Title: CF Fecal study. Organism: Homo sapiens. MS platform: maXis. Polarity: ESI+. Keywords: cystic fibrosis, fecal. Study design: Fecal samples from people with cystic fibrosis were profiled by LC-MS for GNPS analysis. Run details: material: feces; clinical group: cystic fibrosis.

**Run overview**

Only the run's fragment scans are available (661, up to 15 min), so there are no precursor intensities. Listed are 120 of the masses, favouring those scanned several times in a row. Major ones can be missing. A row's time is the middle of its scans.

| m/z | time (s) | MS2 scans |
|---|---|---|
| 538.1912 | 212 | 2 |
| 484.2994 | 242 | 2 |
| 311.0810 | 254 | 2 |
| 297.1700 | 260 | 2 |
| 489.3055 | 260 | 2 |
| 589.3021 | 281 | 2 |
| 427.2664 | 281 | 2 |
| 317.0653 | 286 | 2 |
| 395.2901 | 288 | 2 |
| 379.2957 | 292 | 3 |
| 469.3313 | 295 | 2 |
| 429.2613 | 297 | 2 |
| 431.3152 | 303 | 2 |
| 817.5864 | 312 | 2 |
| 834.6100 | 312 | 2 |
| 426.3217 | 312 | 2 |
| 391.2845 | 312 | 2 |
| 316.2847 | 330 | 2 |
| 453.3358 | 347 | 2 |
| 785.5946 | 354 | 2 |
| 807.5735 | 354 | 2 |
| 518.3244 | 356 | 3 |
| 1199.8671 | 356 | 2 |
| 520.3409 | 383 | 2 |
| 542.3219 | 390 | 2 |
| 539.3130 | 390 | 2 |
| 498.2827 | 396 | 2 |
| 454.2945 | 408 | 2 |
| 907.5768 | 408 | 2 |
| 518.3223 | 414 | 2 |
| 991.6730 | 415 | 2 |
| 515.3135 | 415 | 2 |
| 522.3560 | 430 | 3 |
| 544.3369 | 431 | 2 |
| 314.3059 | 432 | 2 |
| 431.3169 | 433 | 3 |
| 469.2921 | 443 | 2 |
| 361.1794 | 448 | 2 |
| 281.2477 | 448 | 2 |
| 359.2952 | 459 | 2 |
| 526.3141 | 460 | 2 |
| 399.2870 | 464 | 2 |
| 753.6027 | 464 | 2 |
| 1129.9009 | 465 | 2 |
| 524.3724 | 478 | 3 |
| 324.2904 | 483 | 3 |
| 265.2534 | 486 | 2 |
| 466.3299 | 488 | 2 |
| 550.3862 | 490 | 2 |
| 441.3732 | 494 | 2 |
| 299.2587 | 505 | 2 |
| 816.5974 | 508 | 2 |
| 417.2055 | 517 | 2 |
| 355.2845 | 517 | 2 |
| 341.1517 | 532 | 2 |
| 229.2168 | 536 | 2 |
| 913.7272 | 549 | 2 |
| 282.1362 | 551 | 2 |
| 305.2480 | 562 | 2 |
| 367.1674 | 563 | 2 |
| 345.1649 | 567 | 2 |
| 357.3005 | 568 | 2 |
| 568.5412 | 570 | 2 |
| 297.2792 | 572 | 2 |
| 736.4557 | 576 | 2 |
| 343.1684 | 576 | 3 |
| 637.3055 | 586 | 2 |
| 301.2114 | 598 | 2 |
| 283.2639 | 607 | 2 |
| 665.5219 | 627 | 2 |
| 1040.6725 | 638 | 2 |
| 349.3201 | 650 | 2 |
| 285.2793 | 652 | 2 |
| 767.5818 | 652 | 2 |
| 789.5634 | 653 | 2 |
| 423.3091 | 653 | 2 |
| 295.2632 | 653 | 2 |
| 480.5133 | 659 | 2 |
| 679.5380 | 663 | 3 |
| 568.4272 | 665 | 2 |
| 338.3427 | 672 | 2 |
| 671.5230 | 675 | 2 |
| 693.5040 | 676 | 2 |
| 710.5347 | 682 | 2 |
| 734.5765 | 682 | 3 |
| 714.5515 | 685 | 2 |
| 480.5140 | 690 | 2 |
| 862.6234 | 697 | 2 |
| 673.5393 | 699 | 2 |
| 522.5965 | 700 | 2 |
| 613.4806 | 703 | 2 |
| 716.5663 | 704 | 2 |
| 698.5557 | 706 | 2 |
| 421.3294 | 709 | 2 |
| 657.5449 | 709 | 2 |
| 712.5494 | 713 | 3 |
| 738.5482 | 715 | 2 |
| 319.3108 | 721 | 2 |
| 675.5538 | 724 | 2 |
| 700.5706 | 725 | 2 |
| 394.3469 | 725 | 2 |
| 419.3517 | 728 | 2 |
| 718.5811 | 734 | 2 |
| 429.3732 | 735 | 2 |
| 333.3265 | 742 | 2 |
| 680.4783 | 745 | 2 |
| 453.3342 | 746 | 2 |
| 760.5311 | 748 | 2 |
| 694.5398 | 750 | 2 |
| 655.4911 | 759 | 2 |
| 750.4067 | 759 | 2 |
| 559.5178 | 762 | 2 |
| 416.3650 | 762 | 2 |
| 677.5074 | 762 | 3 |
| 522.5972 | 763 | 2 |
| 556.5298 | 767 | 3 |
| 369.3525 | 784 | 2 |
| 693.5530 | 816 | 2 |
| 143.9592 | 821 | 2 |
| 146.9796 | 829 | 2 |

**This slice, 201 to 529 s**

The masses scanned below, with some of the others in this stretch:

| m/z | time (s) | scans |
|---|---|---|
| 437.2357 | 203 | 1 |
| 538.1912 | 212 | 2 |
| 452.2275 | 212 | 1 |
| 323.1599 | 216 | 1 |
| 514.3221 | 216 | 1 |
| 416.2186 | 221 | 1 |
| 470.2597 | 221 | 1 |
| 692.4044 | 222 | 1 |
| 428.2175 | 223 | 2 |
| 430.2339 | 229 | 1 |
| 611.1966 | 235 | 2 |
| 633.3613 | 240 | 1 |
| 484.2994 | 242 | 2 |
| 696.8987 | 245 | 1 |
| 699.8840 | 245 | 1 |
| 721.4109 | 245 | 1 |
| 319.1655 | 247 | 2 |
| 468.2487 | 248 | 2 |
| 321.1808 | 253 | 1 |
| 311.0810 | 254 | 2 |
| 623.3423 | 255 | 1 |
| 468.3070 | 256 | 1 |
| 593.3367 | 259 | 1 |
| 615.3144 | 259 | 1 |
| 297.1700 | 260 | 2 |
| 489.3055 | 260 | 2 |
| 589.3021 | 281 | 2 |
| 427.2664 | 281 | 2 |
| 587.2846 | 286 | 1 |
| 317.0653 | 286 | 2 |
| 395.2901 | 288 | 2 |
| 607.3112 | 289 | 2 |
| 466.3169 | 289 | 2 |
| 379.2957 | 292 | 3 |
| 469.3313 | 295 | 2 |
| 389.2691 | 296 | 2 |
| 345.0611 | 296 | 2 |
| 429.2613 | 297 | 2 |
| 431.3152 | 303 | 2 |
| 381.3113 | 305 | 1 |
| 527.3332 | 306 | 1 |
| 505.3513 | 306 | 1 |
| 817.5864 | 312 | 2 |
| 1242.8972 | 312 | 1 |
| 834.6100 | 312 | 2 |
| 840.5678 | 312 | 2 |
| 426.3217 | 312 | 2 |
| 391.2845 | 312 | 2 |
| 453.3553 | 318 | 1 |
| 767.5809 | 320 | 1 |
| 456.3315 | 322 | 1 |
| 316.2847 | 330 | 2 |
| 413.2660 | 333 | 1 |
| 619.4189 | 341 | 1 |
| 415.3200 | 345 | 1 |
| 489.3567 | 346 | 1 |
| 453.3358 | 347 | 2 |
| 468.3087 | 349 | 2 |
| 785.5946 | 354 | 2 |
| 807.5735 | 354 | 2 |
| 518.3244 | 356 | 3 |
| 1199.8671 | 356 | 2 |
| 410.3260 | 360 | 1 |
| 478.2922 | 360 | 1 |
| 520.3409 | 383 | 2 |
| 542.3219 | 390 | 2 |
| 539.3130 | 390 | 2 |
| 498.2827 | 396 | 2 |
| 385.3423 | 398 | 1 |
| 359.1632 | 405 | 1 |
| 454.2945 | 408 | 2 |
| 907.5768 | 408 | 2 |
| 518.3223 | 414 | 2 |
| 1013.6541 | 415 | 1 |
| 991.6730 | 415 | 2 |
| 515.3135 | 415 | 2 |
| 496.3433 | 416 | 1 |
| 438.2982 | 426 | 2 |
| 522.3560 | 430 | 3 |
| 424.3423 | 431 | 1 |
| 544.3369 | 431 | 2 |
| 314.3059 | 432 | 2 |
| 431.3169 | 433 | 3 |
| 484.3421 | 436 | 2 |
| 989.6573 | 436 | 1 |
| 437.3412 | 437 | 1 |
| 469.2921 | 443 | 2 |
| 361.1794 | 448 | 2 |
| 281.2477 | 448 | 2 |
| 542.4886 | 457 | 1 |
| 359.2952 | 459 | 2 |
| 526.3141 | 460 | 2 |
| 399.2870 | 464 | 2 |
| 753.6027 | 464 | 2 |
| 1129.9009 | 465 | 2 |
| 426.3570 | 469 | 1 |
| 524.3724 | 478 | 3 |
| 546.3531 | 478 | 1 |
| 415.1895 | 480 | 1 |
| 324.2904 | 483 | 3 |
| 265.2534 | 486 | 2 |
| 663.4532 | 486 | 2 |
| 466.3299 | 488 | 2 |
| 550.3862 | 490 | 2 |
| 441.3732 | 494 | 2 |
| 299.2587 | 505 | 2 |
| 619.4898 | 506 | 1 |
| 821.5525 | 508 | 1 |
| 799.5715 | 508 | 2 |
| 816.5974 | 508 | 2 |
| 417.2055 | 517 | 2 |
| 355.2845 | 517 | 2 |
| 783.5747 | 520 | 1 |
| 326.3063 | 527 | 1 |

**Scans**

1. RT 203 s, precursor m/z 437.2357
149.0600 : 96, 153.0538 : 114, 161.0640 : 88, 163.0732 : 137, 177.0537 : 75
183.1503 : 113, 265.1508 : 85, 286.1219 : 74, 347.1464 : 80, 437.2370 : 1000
Ion formula C18H38NaO10+; adduct and structure open. This ion alone may not settle the call.

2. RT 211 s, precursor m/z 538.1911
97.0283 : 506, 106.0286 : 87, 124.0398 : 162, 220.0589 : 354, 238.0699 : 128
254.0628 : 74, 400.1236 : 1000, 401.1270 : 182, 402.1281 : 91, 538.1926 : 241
Tentatively O=C(OCC1(O)COC(OC2C(Oc3ccc(CCO)cc3)OC(CO)C(O)C2O)C1O)c1cccnc1 or a related isomer (C25H31NO12, [M+H]+).
Fragment ions:
538.1926 precursor
400.1236 C17H22NO10+
238.0699 C11H12NO5+
124.0398 C6H6NO2+
106.0286 C6H4NO+
97.0283 C5H5O2+

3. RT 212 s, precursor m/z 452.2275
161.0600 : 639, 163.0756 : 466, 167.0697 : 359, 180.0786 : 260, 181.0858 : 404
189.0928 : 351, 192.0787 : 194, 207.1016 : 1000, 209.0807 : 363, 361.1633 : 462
Likely formula C23H30O8 ([M+NH4]+, ion C23H34NO8+).
Fragment ions:
361.1633 C20H25O6+ loss of C3H9NO2
209.0807 C11H13O4+
207.1016 C12H15O3+
192.0787 C11H12O3+•
181.0858 C10H13O3+
180.0786 C10H12O3+•
167.0697 C9H11O3+
163.0756 C10H11O2+
161.0600 C10H9O2+

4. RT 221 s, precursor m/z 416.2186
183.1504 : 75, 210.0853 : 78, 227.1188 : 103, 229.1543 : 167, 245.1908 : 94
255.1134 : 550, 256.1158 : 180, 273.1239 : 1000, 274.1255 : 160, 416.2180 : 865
Best ion formula, uncertain: C22H30N3O5+.
Fragment ions:
416.2180 precursor
273.1239 C15H17N2O3+
255.1134 C15H15N2O2+
245.1908 C17H25O+
229.1543 C11H21N2O3+
227.1188 C14H15N2O+

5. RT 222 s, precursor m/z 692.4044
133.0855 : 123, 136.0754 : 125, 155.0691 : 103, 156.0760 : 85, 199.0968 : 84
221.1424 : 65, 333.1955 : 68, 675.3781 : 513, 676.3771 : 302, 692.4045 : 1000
Best ion formula, uncertain: C30H62NO16+. A better scan would help confirm this.
Fragment ions:
692.4045 precursor
676.3771 C29H58NO16+ loss of CH4
675.3781 C30H59O16+ loss of NH3
199.0968 C10H15O4+
133.0855 C6H13O3+

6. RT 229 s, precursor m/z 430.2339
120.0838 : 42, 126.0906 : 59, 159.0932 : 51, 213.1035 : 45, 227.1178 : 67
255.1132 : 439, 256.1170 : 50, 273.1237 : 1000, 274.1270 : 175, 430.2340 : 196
Likely formula C23H31N3O5 ([M+H]+, ion C23H32N3O5+).
Fragment ions:
430.2340 precursor
273.1237 C15H17N2O3+
255.1132 C15H15N2O2+
227.1178 C14H15N2O+
213.1035 C13H13N2O+
126.0906 C7H12NO+

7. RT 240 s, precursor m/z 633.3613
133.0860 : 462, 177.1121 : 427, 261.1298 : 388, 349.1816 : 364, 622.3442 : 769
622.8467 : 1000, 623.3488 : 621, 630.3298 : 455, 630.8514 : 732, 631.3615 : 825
Fragments with one fitting formula: 133.0860 C6H13O3+. Possible markers: 133.0860 (polyethylene glycol unit).

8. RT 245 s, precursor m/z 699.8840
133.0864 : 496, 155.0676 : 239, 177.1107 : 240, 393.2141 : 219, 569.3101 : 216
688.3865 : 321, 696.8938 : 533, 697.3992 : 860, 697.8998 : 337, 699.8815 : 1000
Fragments with one fitting formula: 133.0864 C6H13O3+. Possible markers: 133.0864 (polyethylene glycol unit).

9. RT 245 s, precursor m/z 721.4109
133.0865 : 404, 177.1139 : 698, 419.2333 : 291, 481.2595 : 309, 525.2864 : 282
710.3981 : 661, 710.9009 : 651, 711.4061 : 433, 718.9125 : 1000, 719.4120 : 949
Fragments with one fitting formula: 133.0865 C6H13O3+. Possible markers: 133.0865 (polyethylene glycol unit).

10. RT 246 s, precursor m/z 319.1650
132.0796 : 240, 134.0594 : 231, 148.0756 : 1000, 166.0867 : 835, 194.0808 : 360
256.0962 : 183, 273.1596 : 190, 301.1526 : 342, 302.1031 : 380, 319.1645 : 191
Likely formula C17H22N2O4 ([M+H]+, ion C17H23N2O4+).
Fragment ions:
319.1645 precursor
273.1596 C16H21N2O2+ loss of CH2O2
256.0962 C15H14NO3+
194.0808 C10H12NO3+
166.0867 C9H12NO2+
148.0756 C9H10NO+
134.0594 C8H8NO+

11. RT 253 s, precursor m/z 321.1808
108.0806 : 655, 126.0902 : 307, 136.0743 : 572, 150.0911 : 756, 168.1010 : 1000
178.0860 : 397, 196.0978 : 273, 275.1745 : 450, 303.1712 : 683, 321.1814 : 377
Likely formula C17H24N2O4 ([M+H]+, ion C17H25N2O4+). A better scan would help confirm this.
Fragment ions:
321.1814 precursor
303.1712 C17H23N2O3+ loss of H2O
275.1745 C16H23N2O2+ loss of CH2O2
196.0978 C10H14NO3+
178.0860 C10H12NO2+
168.1010 C9H14NO2+
150.0911 C9H12NO+
108.0806 C7H10N+

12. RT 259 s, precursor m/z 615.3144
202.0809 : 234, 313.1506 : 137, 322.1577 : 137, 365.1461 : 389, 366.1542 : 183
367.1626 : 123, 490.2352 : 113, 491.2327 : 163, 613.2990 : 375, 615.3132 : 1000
Tentatively Urobilinogen, CCC1=C(C)C(Cc2[nH]c(Cc3[nH]c(CC4NC(=O)C(C)=C4CC)c(C)c3CCC(=O)O)c(CCC(=O)O)c2C)NC1=O (C33H44N4O6, [M+Na]+). Class: Tetrapyrroles and derivatives.
Ranked candidates for C33H44N4O6 [M+Na]+:
Urobilinogen, CCC1=C(C)C(Cc2[nH]c(Cc3[nH]c(CC4NC(=O)C(C)=C4CC)c(C)c3CCC(=O)O)c(CCC(=O)O)c2C)NC1=O (58%)
CCC1=C(C)C(Cc2[nH]c(Cc3[nH]c(CC4NC(=O)C(CC)=C4C)c(C)c3CCC(=O)O)c(CCC(=O)O)c2C)NC1=O (5%)
something else (37%)

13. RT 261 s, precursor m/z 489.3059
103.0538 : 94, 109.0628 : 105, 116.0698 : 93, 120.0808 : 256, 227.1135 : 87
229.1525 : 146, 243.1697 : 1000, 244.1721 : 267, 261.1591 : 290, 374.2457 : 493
Best ion formula, uncertain: C26H41N4O5+.
Fragment ions:
261.1591 C15H21N2O2+
243.1697 C12H23N2O3+
227.1135 C9H15N4O3+
120.0808 C8H10N+
116.0698 C5H10NO2+
109.0628 C5H7N3+•
103.0538 C8H7+

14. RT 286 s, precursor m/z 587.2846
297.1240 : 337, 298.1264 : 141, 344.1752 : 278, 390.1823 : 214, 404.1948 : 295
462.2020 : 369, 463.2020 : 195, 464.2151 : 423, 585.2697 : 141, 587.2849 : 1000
Best ion formula, uncertain: C33H39N4O6+. A better scan would help confirm this.
Ranked candidates for C33H38N4O6 [M+H]+:
C=CC1=C(C)C(Cc2[nH]c(C=c3[nH]c(=CC4=NC(=O)C(C)C4=CC)c(C)c3CCC(=O)O)c(CCC(=O)O)c2C)NC1=O (22%)
something else (78%)
Fragment ions:
587.2849 precursor
463.2020 C30H27N2O3+
462.2020 C26H28N3O5+
390.1823 C23H24N3O3+
344.1752 C22H22N3O+
297.1240 C17H17N2O3+

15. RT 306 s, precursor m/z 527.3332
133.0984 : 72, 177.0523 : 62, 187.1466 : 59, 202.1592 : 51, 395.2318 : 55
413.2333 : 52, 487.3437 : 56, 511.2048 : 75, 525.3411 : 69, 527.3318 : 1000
Ion formula C30H48NaO6+; adduct and structure open. This ion alone may not settle the call.

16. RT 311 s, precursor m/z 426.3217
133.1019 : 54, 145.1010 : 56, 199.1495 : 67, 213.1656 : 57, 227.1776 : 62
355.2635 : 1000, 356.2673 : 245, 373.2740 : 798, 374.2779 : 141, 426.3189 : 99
Neutral formula C24H40O5 ([M+NH4]+); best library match cholic acid, SMILES CC(CCC(=O)O)C1CCC2C3C(O)CC4CC(O)CCC4(C)C3CC(O)C12C. (Lipids and lipid-like molecules > Steroids and steroid derivatives).
Fragment ions:
426.3189 precursor
373.2740 C24H37O3+ loss of 2 H2O + NH3
355.2635 C24H35O2+
145.1010 C11H13+
133.1019 C10H13+

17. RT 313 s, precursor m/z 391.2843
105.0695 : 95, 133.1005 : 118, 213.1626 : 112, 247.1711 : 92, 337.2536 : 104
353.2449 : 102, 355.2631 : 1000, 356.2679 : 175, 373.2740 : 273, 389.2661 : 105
Appears at about the same time as scan 16, and the two masses fit one molecule, C24H40O5, as [M+NH4]+ there and [M+H-H2O]+ here. Likely cholic acid, CC(CCC(=O)O)C1CCC2C3C(O)CC4CC(O)CCC4(C)C3CC(O)C12C or a close isomer (C24H40O5, [M+H-H2O]+). Class: Steroids and steroid derivatives.
Ranked candidates:
cholic acid, CC(CCC(=O)O)C1CCC2C3C(O)CC4CC(O)CCC4(C)C3CC(O)C12C as [M+H-H2O]+ (35%)
CC(CCC(=O)O)C1CCC2C3CCC4CC(O)CCC4(C)C34OC4CC12C as [M+H]+ (4%)
3beta-Hydroxy-11-oxo-5beta-cholan-24-oic Acid, CC(CCC(=O)O)C1CCC2C3CCC4CC(O)CCC4(C)C3C(=O)CC12C as [M+H]+ (4%)
CC(CCC(=O)O)C1CCC2C3C(O)CC4CC(O)CCC4(C)C3C(O)CC12C as [M+H-H2O]+ (4%)
3alpha,12alpha,15alpha-Trihydroxy-5beta-cholan-24-oic Acid, CC(CCC(=O)O)C1CC(O)C2C3CCC4CC(O)CCC4(C)C3CC(O)C12C as [M+H-H2O]+ (4%)
something else (49%)
Fragment ions:
373.2740 C24H37O3+ loss of H2O
355.2631 C24H35O2+ loss of 2 H2O
337.2536 C24H33O+ loss of 3 H2O
213.1626 C16H21+
133.1005 C10H13+
105.0695 C8H9+

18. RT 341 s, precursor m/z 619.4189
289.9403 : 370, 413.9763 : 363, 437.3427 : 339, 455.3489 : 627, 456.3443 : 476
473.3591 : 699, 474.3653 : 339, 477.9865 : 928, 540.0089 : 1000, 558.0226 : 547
Ion formula C36H59O8+; adduct and structure open. A better scan would help confirm this. Some main peaks are unassigned, so the spectrum may be mixed.

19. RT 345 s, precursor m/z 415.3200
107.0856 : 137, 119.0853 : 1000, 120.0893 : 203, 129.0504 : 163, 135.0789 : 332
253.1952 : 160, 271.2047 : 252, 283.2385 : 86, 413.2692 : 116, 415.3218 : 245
Fragments with one fitting formula: 119.0853 C9H11+, 107.0856 C8H11+.

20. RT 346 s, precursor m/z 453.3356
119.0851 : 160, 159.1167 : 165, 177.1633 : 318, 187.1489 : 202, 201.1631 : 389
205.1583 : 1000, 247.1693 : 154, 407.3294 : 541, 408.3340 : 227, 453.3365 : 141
Tentatively C=C(C)C1CCC2(C(=O)O)CCC3(C)C(CCC4C5(C)CCC(=O)C(C)(C)C5C(O)CC43C)C12 or a related isomer (C30H46O4, [M+H-H2O]+). Class: Prenol lipids.
Ranked candidates:
C=C(C)C1CCC2(C(=O)O)CCC3(C)C(CCC4C5(C)CCC(=O)C(C)(C)C5C(O)CC43C)C12 as [M+H-H2O]+ (32%)
CC(C)C1C2CC3(CCC4(C)C(=CCC5C6(C)CCC(=O)C(C)(C)C6CCC54C)C13)C(=O)O2 as [M+H]+ (4%)
something else (64%)
Fragment ions:
453.3365 precursor
407.3294 C29H43O+ loss of CH2O2
247.1693 C16H23O2+
205.1583 C14H21O+
201.1631 C15H21+
187.1489 C14H19+
177.1633 C13H21+
159.1167 C12H15+
119.0851 C9H11+

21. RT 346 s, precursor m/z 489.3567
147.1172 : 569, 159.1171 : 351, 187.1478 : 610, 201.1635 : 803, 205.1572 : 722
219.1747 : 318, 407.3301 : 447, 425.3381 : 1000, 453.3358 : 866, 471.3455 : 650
Likely formula C30H48O5 ([M+H]+, ion C30H49O5+).
Ranked candidates for C30H48O5 [M+H]+:
euscaphic acid, CC1CCC2(C(=O)O)CCC3(C)C(=CCC4C5(C)CC(O)C(O)C(C)(C)C5CCC43C)C2C1(C)O (14%)
Madasiatic acid, CC1CCC2(C(=O)O)CCC3(C)C(=CCC4C5(C)CC(O)C(O)C(C)(C)C5C(O)CC43C)C2C1C (4%)
something else (82%)
Fragment ions:
471.3455 C30H47O4+ loss of H2O
453.3358 C30H45O3+ loss of 2 H2O
407.3301 C29H43O+
219.1747 C15H23O+
201.1635 C15H21+
187.1478 C14H19+
159.1171 C12H15+
147.1172 C11H15+

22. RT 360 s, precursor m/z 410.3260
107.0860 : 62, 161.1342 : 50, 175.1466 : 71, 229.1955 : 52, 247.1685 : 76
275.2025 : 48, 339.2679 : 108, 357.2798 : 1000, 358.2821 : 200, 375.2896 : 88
Likely ChenoDeoxyCholic acid, CC(CCC(=O)O)C1CCC2C3C(O)CC4CC(O)CCC4(C)C3CCC12C or a close isomer (C24H40O4, [M+NH4]+). Class: Steroids and steroid derivatives. A better scan would help confirm this.
Fragment ions:
375.2896 C24H39O3+ loss of H2O + NH3
357.2798 C24H37O2+ loss of 2 H2O + NH3
339.2679 C24H35O+
107.0860 C8H11+

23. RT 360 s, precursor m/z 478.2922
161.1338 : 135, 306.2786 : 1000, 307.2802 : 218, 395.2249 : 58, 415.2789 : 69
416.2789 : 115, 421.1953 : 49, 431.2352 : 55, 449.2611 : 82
Tentatively GP-NAE 18:2, CCCCCC=CCC=CCCCCCCCC(=O)NCCOP(=O)(O)OCC(O)CO or a related isomer (C23H44NO7P, [M+H]+). Class: Glycerophospholipids.
Fragment ions:
306.2786 C20H36NO+

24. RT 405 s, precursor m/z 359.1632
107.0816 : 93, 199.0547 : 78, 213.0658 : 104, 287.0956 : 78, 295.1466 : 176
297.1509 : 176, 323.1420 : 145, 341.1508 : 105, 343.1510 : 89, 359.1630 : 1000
Best ion formula, uncertain: C16H27N2O5S+. A better scan would help confirm this.
Fragment ions:
359.1630 precursor
323.1420 C16H23N2O3S+ loss of 2 H2O
295.1466 C15H23N2O2S+ loss of CH2O2 + H2O
287.0956 C13H19O5S+ loss of C3H8N2
199.0547 C8H11N2O2S+
107.0816 C3H11N2O2+

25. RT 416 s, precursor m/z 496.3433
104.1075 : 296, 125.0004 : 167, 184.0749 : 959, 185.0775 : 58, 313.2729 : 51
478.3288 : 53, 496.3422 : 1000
C24H50NO7P, seen as [M+H]+: LPC 16:0. Compound class: lysophosphatidylcholine.
Fragment ions:
496.3422 precursor
478.3288 C24H49NO6P+ loss of H2O
313.2729 C19H37O3+
184.0749 C12H10NO+
125.0004 C2H6O4P+
104.1075 C5H14NO+

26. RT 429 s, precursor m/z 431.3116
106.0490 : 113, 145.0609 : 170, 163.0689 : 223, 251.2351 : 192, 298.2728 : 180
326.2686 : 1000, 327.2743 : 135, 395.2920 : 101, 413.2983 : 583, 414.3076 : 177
Likely formula C22H42N2O6 ([M+H]+, ion C22H43N2O6+). Class: Carboxylic acids and derivatives.
Ranked candidates for C22H42N2O6 [M+H]+:
N-3-hydroxy-13-methyl-hexadecanoyl glycyl-serine, CC(C)CCCCCCCCCCCC(O)CC(=O)NCC(=O)NC(CO)C(=O)O (46%)
CCCCCCCCCCCCCCC(O)CC(=O)NCC(=O)NC(CO)C(=O)O (in silico) (4%)
something else (50%)
Fragment ions:
395.2920 C22H39N2O4+ loss of 2 H2O
326.2686 C19H36NO3+
298.2728 C18H36NO2+
145.0609 C5H9N2O3+
106.0490 C3H8NO3+

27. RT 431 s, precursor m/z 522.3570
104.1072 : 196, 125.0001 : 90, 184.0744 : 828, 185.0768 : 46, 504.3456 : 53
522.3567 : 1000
Lipid: LPC 18:1 (C26H52NO7P, [M+H]+). The chain is known only by its carbons and double bonds.
Fragment ions:
522.3567 precursor
504.3456 C26H51NO6P+ loss of H2O
184.0744 C5H15NO4P+
125.0001 C2H6O4P+
104.1072 C5H14NO+

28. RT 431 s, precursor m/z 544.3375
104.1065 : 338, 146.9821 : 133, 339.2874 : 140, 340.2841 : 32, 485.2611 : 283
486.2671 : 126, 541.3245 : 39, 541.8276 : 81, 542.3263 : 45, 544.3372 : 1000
Elutes with scan 27, and together they fit one molecule, C26H52NO7P, as [M+H]+ there and [M+Na]+ here. The ion is then C26H52NNaO7P+.
Fragment ions:
544.3372 precursor
485.2611 C23H43NaO7P+ loss of C3H9N
146.9821 C2H5NaO4P+
104.1065 C5H14NO+

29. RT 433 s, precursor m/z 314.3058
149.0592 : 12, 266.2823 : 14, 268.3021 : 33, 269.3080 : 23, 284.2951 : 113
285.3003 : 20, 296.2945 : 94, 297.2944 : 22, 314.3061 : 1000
Tentative: SPB 19:1;O2 (C19H39NO2, [M+H]+). (sphingoid base).
Fragment ions:
314.3061 precursor
296.2945 C19H38NO+ loss of H2O
284.2951 C18H38NO+ loss of CH2O

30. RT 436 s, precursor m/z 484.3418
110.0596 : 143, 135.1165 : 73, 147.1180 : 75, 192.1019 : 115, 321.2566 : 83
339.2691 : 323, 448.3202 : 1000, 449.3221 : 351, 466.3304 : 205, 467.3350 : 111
Likely formula C30H45NO4 ([M+H]+, ion C30H46NO4+). Class: Steroids and steroid derivatives.
Ranked candidates for C30H45NO4 [M+H]+:
CC(CCC(=O)Nc1ccccc1O)C1CCC2C3CCC4CC(O)CCC4(C)C3CC(O)C12C (in silico) (10%)
something else (90%)
Fragment ions:
466.3304 C30H44NO3+ loss of H2O
448.3202 C30H42NO2+ loss of 2 H2O
339.2691 C24H35O+
321.2566 C24H33+
192.1019 C11H14NO2+
135.1165 C10H15+
110.0596 C6H8NO+

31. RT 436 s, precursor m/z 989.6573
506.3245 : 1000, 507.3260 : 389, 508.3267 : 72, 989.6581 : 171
Appears at about the same time as scan 30, and together they fit one molecule, C30H45NO4, as [M+H]+ there and [2M+Na]+ here. So this ion is probably C60H90N2NaO8+.

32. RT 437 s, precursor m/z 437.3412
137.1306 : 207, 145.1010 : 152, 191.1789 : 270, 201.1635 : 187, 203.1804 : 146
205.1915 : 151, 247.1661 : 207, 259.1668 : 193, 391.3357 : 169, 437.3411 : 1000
Ion formula C30H45O2+; adduct and structure open.

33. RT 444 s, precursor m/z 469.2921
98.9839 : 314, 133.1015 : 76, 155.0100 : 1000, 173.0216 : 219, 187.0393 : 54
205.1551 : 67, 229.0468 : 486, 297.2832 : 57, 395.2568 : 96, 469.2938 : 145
Lipid LPG O-16:1 (C22H45O8P, [M+H]+); chains and positions are not fixed.
Fragment ions:
469.2938 precursor
395.2568 C19H40O6P+ loss of C3H6O2
229.0468 C6H14O7P+
173.0216 C3H10O6P+
155.0100 C3H8O5P+
133.1015 C10H13+
98.9839 H4O4P+

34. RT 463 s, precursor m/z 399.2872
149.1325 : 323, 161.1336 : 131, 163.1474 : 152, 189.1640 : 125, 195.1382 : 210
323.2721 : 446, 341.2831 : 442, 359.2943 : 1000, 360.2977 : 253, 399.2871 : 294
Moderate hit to Lithocholic acid, CC(CCC(=O)O)C1CCC2C3CCC4CC(O)CCC4(C)C3CCC12C; C24H40O3 as [M+Na]+. The formula is firmer than the structure. Compound class: Steroids and steroid derivatives.
Fragment ions:
399.2871 precursor
359.2943 C24H39O2+ loss of HNaO
195.1382 C12H19O2+
189.1640 C14H21+
163.1474 C12H19+
149.1325 C11H17+

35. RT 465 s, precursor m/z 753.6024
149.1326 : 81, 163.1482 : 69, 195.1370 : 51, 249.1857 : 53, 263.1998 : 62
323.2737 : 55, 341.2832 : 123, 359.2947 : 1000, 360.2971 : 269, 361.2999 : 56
Elutes with scan 34, and the two masses fit one molecule, C24H40O3, as [M+Na]+ there and [2M+H]+ here. The ion is then C48H81O6+.
Fragment ions:
359.2947 C24H39O2+
341.2832 C24H37O+
323.2737 C24H35+
263.1998 C17H27O2+
249.1857 C16H25O2+
195.1370 C12H19O2+
163.1482 C12H19+
149.1326 C11H17+

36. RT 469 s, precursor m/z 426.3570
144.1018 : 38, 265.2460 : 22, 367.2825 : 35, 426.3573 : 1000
Ion formula C25H48NO4+; adduct and structure open. Class: Fatty Acyls.
Fragment ions:
426.3573 precursor
367.2825 C22H39O4+ loss of C3H9N
144.1018 C7H14NO2+

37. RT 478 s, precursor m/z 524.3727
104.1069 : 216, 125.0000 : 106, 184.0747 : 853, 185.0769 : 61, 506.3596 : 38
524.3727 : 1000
LPC 18:0, C26H54NO7P, [M+H]+; lysophosphatidylcholine by its class-specific fragments. Branching and the place of the chain on the backbone are not determined.
Fragment ions:
524.3727 precursor
506.3596 C26H53NO6P+ loss of H2O
184.0747 C12H10NO+
125.0000 C2H6O4P+
104.1069 C5H14NO+

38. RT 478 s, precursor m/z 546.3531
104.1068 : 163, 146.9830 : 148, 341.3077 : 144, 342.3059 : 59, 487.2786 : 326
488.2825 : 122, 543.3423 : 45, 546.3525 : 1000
Appears at about the same time as scan 37, and together they fit one molecule, C26H54NO7P, as [M+H]+ there and [M+Na]+ here. [M+Na]+ of LPC 18:0, C26H54NO7P; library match, given at the level the spectrum supports. (lysophosphatidylcholine).
Fragment ions:
546.3525 precursor
487.2786 C23H45NaO7P+ loss of C3H9N
341.3077 C24H39N+•
104.1068 C5H14NO+

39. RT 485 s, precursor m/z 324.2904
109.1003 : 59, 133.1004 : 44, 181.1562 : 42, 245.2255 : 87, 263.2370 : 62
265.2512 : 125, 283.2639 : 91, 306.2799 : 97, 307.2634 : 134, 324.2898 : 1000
Ion formula C20H38NO2+; adduct and structure open.
Fragment ions:
324.2898 precursor
307.2634 C20H35O2+ loss of NH3
306.2799 C20H36NO+ loss of H2O
283.2639 C18H35O2+ loss of C2H3N
265.2512 C18H33O+ loss of C2H5NO
263.2370 C18H31O+ loss of C2H7NO
245.2255 C18H29+
133.1004 C10H13+
109.1003 C8H13+

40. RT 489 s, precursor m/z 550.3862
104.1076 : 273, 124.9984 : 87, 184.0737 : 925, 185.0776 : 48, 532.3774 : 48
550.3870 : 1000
[M+H]+ of LPC 20:1, C28H56NO7P (rule-based lipid annotation).
Fragment ions:
550.3870 precursor
532.3774 C28H55NO6P+ loss of H2O
184.0737 C5H15NO4P+
104.1076 C5H14NO+

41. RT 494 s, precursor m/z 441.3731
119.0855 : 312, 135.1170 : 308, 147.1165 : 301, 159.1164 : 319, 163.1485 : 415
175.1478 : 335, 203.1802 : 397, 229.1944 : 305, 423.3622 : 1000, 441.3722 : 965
Tentative: Soyaspongenol C (C30H48O2, [M+H]+), C12CC=C3C4CC(C)(C)C=CC4(C)CCC3(C)C1(C)CCC1C(C)(CO)C(O)CCC12C, or a close isomer. (Prenol lipids).
Fragment ions:
441.3722 precursor
423.3622 C30H47O+ loss of H2O
229.1944 C17H25+
203.1802 C15H23+
175.1478 C13H19+
163.1485 C12H19+
159.1164 C12H15+
147.1165 C11H15+
135.1170 C10H15+
119.0855 C9H11+

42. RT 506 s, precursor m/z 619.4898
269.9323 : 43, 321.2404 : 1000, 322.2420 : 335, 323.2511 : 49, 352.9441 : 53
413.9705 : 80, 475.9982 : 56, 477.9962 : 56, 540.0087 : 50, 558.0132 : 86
Ion formula C36H68NaO6+; adduct and structure open.

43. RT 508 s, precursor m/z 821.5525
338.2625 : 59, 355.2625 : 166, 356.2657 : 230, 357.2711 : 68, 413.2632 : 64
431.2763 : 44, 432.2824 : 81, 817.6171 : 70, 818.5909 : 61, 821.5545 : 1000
Best ion formula, uncertain: C48H78NaO9+. This ion alone may not settle the call.

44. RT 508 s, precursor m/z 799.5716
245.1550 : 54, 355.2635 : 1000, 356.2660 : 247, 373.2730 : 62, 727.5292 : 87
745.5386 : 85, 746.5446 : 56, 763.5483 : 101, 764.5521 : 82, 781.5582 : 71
Tentatively CC(CCC(=O)OC1CCC2(C)C(C1)CC(O)C1C2CC(O)C2(C)C(C(C)CCC(=O)O)CCC12)C1CCC2C3C(O)CC4CC(O)CCC4(C)C3CC(O)C12C or a related isomer (C48H78O9, [M+H]+).
Ranked candidates for C48H78O9 [M+H]+:
CC(CCC(=O)OC1CCC2(C)C(C1)CC(O)C1C2CC(O)C2(C)C(C(C)CCC(=O)O)CCC12)C1CCC2C3C(O)CC4CC(O)CCC4(C)C3CC(O)C12C (35%)
CC(CCC(=O)OC(=O)CCC(C)C1CCC2C3C(O)CC4CC(O)CCC4(C)C3CC(O)C12C)C1CCC2C3C(O)CC4CC(O)CCC4(C)C3CC(O)C12C (7%)
something else (58%)
Fragment ions:
781.5582 C48H77O8+ loss of H2O
763.5483 C48H75O7+ loss of 2 H2O
745.5386 C48H73O6+ loss of 3 H2O
727.5292 C48H71O5+
373.2730 C24H37O3+
355.2635 C24H35O2+
245.1550 C16H21O2+

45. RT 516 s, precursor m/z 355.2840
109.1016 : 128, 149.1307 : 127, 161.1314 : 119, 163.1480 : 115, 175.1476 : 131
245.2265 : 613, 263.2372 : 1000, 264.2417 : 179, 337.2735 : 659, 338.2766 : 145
Ion formula C21H39O4+; adduct and structure open. Class: Fatty Acyls.
Fragment ions:
337.2735 C21H37O3+ loss of H2O
263.2372 C18H31O+ loss of C3H8O3
245.2265 C18H29+
175.1476 C13H19+
163.1480 C12H19+
109.1016 C8H13+

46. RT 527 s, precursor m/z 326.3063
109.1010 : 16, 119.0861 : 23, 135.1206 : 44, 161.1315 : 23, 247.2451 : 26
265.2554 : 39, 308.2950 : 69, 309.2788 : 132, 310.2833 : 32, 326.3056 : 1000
Lipid NAE 18:1 (C20H39NO2, [M+H]+); chains and positions are not fixed.
Fragment ions:
326.3056 precursor
309.2788 C20H37O2+ loss of NH3
308.2950 C20H38NO+ loss of H2O
161.1315 C12H17+
119.0861 C9H11+
109.1010 C8H13+

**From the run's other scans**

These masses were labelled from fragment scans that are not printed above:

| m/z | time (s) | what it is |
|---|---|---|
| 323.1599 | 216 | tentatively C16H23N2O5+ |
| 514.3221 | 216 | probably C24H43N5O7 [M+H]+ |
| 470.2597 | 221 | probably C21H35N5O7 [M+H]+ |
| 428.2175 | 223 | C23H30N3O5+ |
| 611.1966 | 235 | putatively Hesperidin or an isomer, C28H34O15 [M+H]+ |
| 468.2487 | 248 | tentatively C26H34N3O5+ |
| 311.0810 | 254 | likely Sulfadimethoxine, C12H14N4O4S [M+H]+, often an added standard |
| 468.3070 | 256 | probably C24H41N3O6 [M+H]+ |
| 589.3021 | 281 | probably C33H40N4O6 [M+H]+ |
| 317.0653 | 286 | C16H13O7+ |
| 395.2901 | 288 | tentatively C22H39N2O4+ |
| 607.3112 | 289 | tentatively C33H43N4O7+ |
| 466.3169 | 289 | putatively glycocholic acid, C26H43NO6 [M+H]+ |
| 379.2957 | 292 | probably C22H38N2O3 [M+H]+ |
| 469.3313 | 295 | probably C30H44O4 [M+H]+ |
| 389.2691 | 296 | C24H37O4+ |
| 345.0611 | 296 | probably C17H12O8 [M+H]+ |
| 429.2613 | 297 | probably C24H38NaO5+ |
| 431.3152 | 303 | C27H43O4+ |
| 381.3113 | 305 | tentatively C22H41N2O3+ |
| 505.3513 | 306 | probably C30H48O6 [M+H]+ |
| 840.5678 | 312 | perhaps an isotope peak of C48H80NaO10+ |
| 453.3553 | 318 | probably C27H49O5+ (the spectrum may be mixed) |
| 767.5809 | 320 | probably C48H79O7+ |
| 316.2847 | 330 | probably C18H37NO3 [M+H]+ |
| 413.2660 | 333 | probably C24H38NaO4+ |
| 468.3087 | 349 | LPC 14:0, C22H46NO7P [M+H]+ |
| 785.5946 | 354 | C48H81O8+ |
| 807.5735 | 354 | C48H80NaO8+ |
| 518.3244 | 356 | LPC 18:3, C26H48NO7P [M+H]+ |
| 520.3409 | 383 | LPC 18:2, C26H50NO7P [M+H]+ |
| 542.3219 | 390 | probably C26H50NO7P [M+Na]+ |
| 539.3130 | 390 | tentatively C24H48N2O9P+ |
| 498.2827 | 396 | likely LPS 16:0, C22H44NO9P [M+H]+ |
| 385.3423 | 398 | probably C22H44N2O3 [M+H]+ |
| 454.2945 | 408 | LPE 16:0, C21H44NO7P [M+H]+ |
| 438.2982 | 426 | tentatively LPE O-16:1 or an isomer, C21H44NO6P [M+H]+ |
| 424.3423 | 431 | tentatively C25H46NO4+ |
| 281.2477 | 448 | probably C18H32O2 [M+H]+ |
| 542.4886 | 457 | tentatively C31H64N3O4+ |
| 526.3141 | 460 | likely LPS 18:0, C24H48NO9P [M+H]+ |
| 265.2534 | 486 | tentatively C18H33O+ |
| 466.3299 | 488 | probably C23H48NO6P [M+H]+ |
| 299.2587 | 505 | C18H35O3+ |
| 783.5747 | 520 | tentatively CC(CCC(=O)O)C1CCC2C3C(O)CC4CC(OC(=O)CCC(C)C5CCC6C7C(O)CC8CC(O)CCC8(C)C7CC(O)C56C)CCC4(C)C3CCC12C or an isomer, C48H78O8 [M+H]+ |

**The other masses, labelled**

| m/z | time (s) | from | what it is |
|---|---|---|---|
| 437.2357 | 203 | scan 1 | probably C18H38NaO10+ |
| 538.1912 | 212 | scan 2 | tentatively O=C(OCC1(O)COC(OC2C(Oc3ccc(CCO)cc3)OC(CO)C(O)C2O)C1O)c1cccnc1 or an isomer, C25H31NO12 [M+H]+ |
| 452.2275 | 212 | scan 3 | probably C23H30O8 [M+NH4]+ |
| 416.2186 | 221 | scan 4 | tentatively C22H30N3O5+ |
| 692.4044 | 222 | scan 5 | tentatively C30H62NO16+ |
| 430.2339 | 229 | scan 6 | probably C23H31N3O5 [M+H]+ |
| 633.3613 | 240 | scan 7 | not assigned |
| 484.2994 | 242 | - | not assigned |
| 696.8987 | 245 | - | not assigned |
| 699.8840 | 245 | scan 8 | not assigned |
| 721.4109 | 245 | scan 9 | not assigned |
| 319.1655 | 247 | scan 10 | probably C17H22N2O4 [M+H]+ |
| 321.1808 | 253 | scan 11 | probably C17H24N2O4 [M+H]+ |
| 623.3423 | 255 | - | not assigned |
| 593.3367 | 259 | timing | probably [M+H]+ of the molecule that gives 615.3144 (tentatively Urobilinogen) |
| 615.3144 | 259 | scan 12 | tentatively Urobilinogen, C33H44N4O6 [M+Na]+ |
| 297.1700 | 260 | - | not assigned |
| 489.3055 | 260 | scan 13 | tentatively C26H41N4O5+ |
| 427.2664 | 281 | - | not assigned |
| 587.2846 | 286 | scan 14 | tentatively C33H39N4O6+ |
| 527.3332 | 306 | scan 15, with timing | probably [M+Na]+ of the molecule that gives 505.3513 (C30H48O6) |
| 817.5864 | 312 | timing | probably [2M+H]+ of the molecule that gives 426.3217 (putatively cholic acid) |
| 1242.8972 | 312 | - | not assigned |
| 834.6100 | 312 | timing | probably [2M+NH4]+ of the molecule that gives 426.3217 (putatively cholic acid) |
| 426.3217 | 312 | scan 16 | putatively cholic acid, C24H40O5 [M+NH4]+ |
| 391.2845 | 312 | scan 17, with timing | probably [M+H-H2O]+ of the molecule that gives 426.3217 (putatively cholic acid) |
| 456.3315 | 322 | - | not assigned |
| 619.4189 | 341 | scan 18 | probably C36H59O8+ (the spectrum may be mixed) |
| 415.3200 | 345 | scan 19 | not assigned |
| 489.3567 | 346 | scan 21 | probably C30H48O5 [M+H]+ |
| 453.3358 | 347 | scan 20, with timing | tentatively C=C(C)C1CCC2(C(=O)O)CCC3(C)C(CCC4C5(C)CCC(=O)C(C)(C)C5C(O)CC43C)C12 or an isomer, C30H46O4 [M+H-H2O]+, though it may just be [M+H-2H2O]+ of the molecule that gives 489.3567 (C30H48O5) |
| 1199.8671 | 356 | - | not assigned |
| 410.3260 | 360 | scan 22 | likely ChenoDeoxyCholic acid or an isomer, C24H40O4 [M+NH4]+ |
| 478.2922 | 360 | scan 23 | tentatively GP-NAE 18:2 or an isomer, C23H44NO7P [M+H]+ |
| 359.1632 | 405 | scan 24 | tentatively C16H27N2O5S+ |
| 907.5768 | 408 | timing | probably [2M+H]+ of the molecule that gives 454.2945 (LPE 16:0) |
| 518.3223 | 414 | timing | probably [M+Na]+ of the molecule that gives 496.3433 (putatively LPC 16:0) |
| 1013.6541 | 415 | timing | probably [2M+Na]+ of the molecule that gives 496.3433 (putatively LPC 16:0) |
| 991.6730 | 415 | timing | probably [2M+H]+ of the molecule that gives 496.3433 (putatively LPC 16:0) |
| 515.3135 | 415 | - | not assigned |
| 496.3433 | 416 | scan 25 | putatively LPC 16:0, C24H50NO7P [M+H]+ |
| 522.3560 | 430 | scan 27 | LPC 18:1, C26H52NO7P [M+H]+ |
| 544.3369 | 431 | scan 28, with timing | probably [M+Na]+ of the molecule that gives 522.3560 (LPC 18:1) |
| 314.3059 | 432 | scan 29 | tentatively SPB 19:1;O2 or an isomer, C19H39NO2 [M+H]+ |
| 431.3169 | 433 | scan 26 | probably C22H42N2O6 [M+H]+ |
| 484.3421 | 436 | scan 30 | probably C30H45NO4 [M+H]+ |
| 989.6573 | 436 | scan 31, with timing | probably [2M+Na]+ of the molecule that gives 484.3421 (C30H45NO4) |
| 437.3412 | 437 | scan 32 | probably C30H45O2+ |
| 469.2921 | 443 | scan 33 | LPG O-16:1, C22H45O8P [M+H]+ |
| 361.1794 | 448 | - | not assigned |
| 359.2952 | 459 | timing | probably [M+H-H2O]+ of the molecule that gives 399.2870 (tentatively Lithocholic acid or an isomer) |
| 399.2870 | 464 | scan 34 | tentatively Lithocholic acid or an isomer, C24H40O3 [M+Na]+ |
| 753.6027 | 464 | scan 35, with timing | probably [2M+H]+ of the molecule that gives 399.2870 (tentatively Lithocholic acid or an isomer) |
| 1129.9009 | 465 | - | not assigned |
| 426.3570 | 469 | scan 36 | C25H48NO4+ |
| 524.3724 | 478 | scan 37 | LPC 18:0, C26H54NO7P [M+H]+ |
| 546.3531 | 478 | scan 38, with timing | probably [M+Na]+ of the molecule that gives 524.3724 (LPC 18:0) |
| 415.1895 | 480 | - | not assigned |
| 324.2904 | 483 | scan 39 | C20H38NO2+ |
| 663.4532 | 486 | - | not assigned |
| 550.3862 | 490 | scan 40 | LPC 20:1, C28H56NO7P [M+H]+ |
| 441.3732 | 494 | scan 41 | tentatively Soyaspongenol C or an isomer, C30H48O2 [M+H]+ |
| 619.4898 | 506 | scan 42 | C36H68NaO6+ |
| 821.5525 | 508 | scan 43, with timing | probably [M+Na]+ of the molecule that gives 799.5715 (C48H78O9) |
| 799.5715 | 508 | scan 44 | tentatively CC(CCC(=O)OC1CCC2(C)C(C1)CC(O)C1C2CC(O)C2(C)C(C(C)CCC(=O)O)CCC12)C1CCC2C3C(O)CC4CC(O)CCC4(C)C3CC(O)C12C or an isomer, C48H78O9 [M+H]+ |
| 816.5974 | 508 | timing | probably [M+NH4]+ of the molecule that gives 799.5715 (C48H78O9) |
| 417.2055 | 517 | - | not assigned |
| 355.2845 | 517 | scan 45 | C21H39O4+ |
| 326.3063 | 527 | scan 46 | NAE 18:1, C20H39NO2 [M+H]+ |

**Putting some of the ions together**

- At 259 s, 2 masses probably come from one molecule, tentatively Urobilinogen (C33H44N4O6): 615.3144 [M+Na]+ and 593.3367 [M+H]+.
- At 306 s, 2 masses probably come from one molecule, C30H48O6: 505.3513 [M+H]+ and 527.3332 [M+Na]+.
- At 312 s, 4 masses probably come from one molecule, putatively cholic acid (C24H40O5): 426.3217 [M+NH4]+, 391.2845 [M+H-H2O]+, 817.5864 [2M+H]+ and 834.6100 [2M+NH4]+.
- At 408 s, 2 masses probably come from one molecule, LPE 16:0 (C21H44NO7P): 454.2945 [M+H]+ and 907.5768 [2M+H]+.
- At 416 s, 4 masses probably come from one molecule, putatively LPC 16:0 (C24H50NO7P): 496.3433 [M+H]+, 518.3223 [M+Na]+, 991.6730 [2M+H]+ and 1013.6541 [2M+Na]+.
- At 430 s, 2 masses probably come from one molecule, LPC 18:1 (C26H52NO7P): 522.3560 [M+H]+ and 544.3369 [M+Na]+.
- At 436 s, 2 masses probably come from one molecule, C30H45NO4: 484.3421 [M+H]+ and 989.6573 [2M+Na]+.
- At 464 s, 3 masses probably come from one molecule, tentatively Lithocholic acid or an isomer (C24H40O3): 399.2870 [M+Na]+, 359.2952 [M+H-H2O]+ and 753.6027 [2M+H]+.
- At 478 s, 2 masses probably come from one molecule, LPC 18:0 (C26H54NO7P): 524.3724 [M+H]+ and 546.3531 [M+Na]+.
- At 508 s, 3 masses probably come from one molecule, tentatively CC(CCC(=O)OC1CCC2(C)C(C1)CC(O)C1C2CC(O)C2(C)C(C(C)CCC(=O)O)CCC12)C1CCC2C3C(O)CC4CC(O)CCC4(C)C3CC(O)C12C or an isomer (C48H78O9): 799.5715 [M+H]+, 821.5525 [M+Na]+ and 816.5974 [M+NH4]+.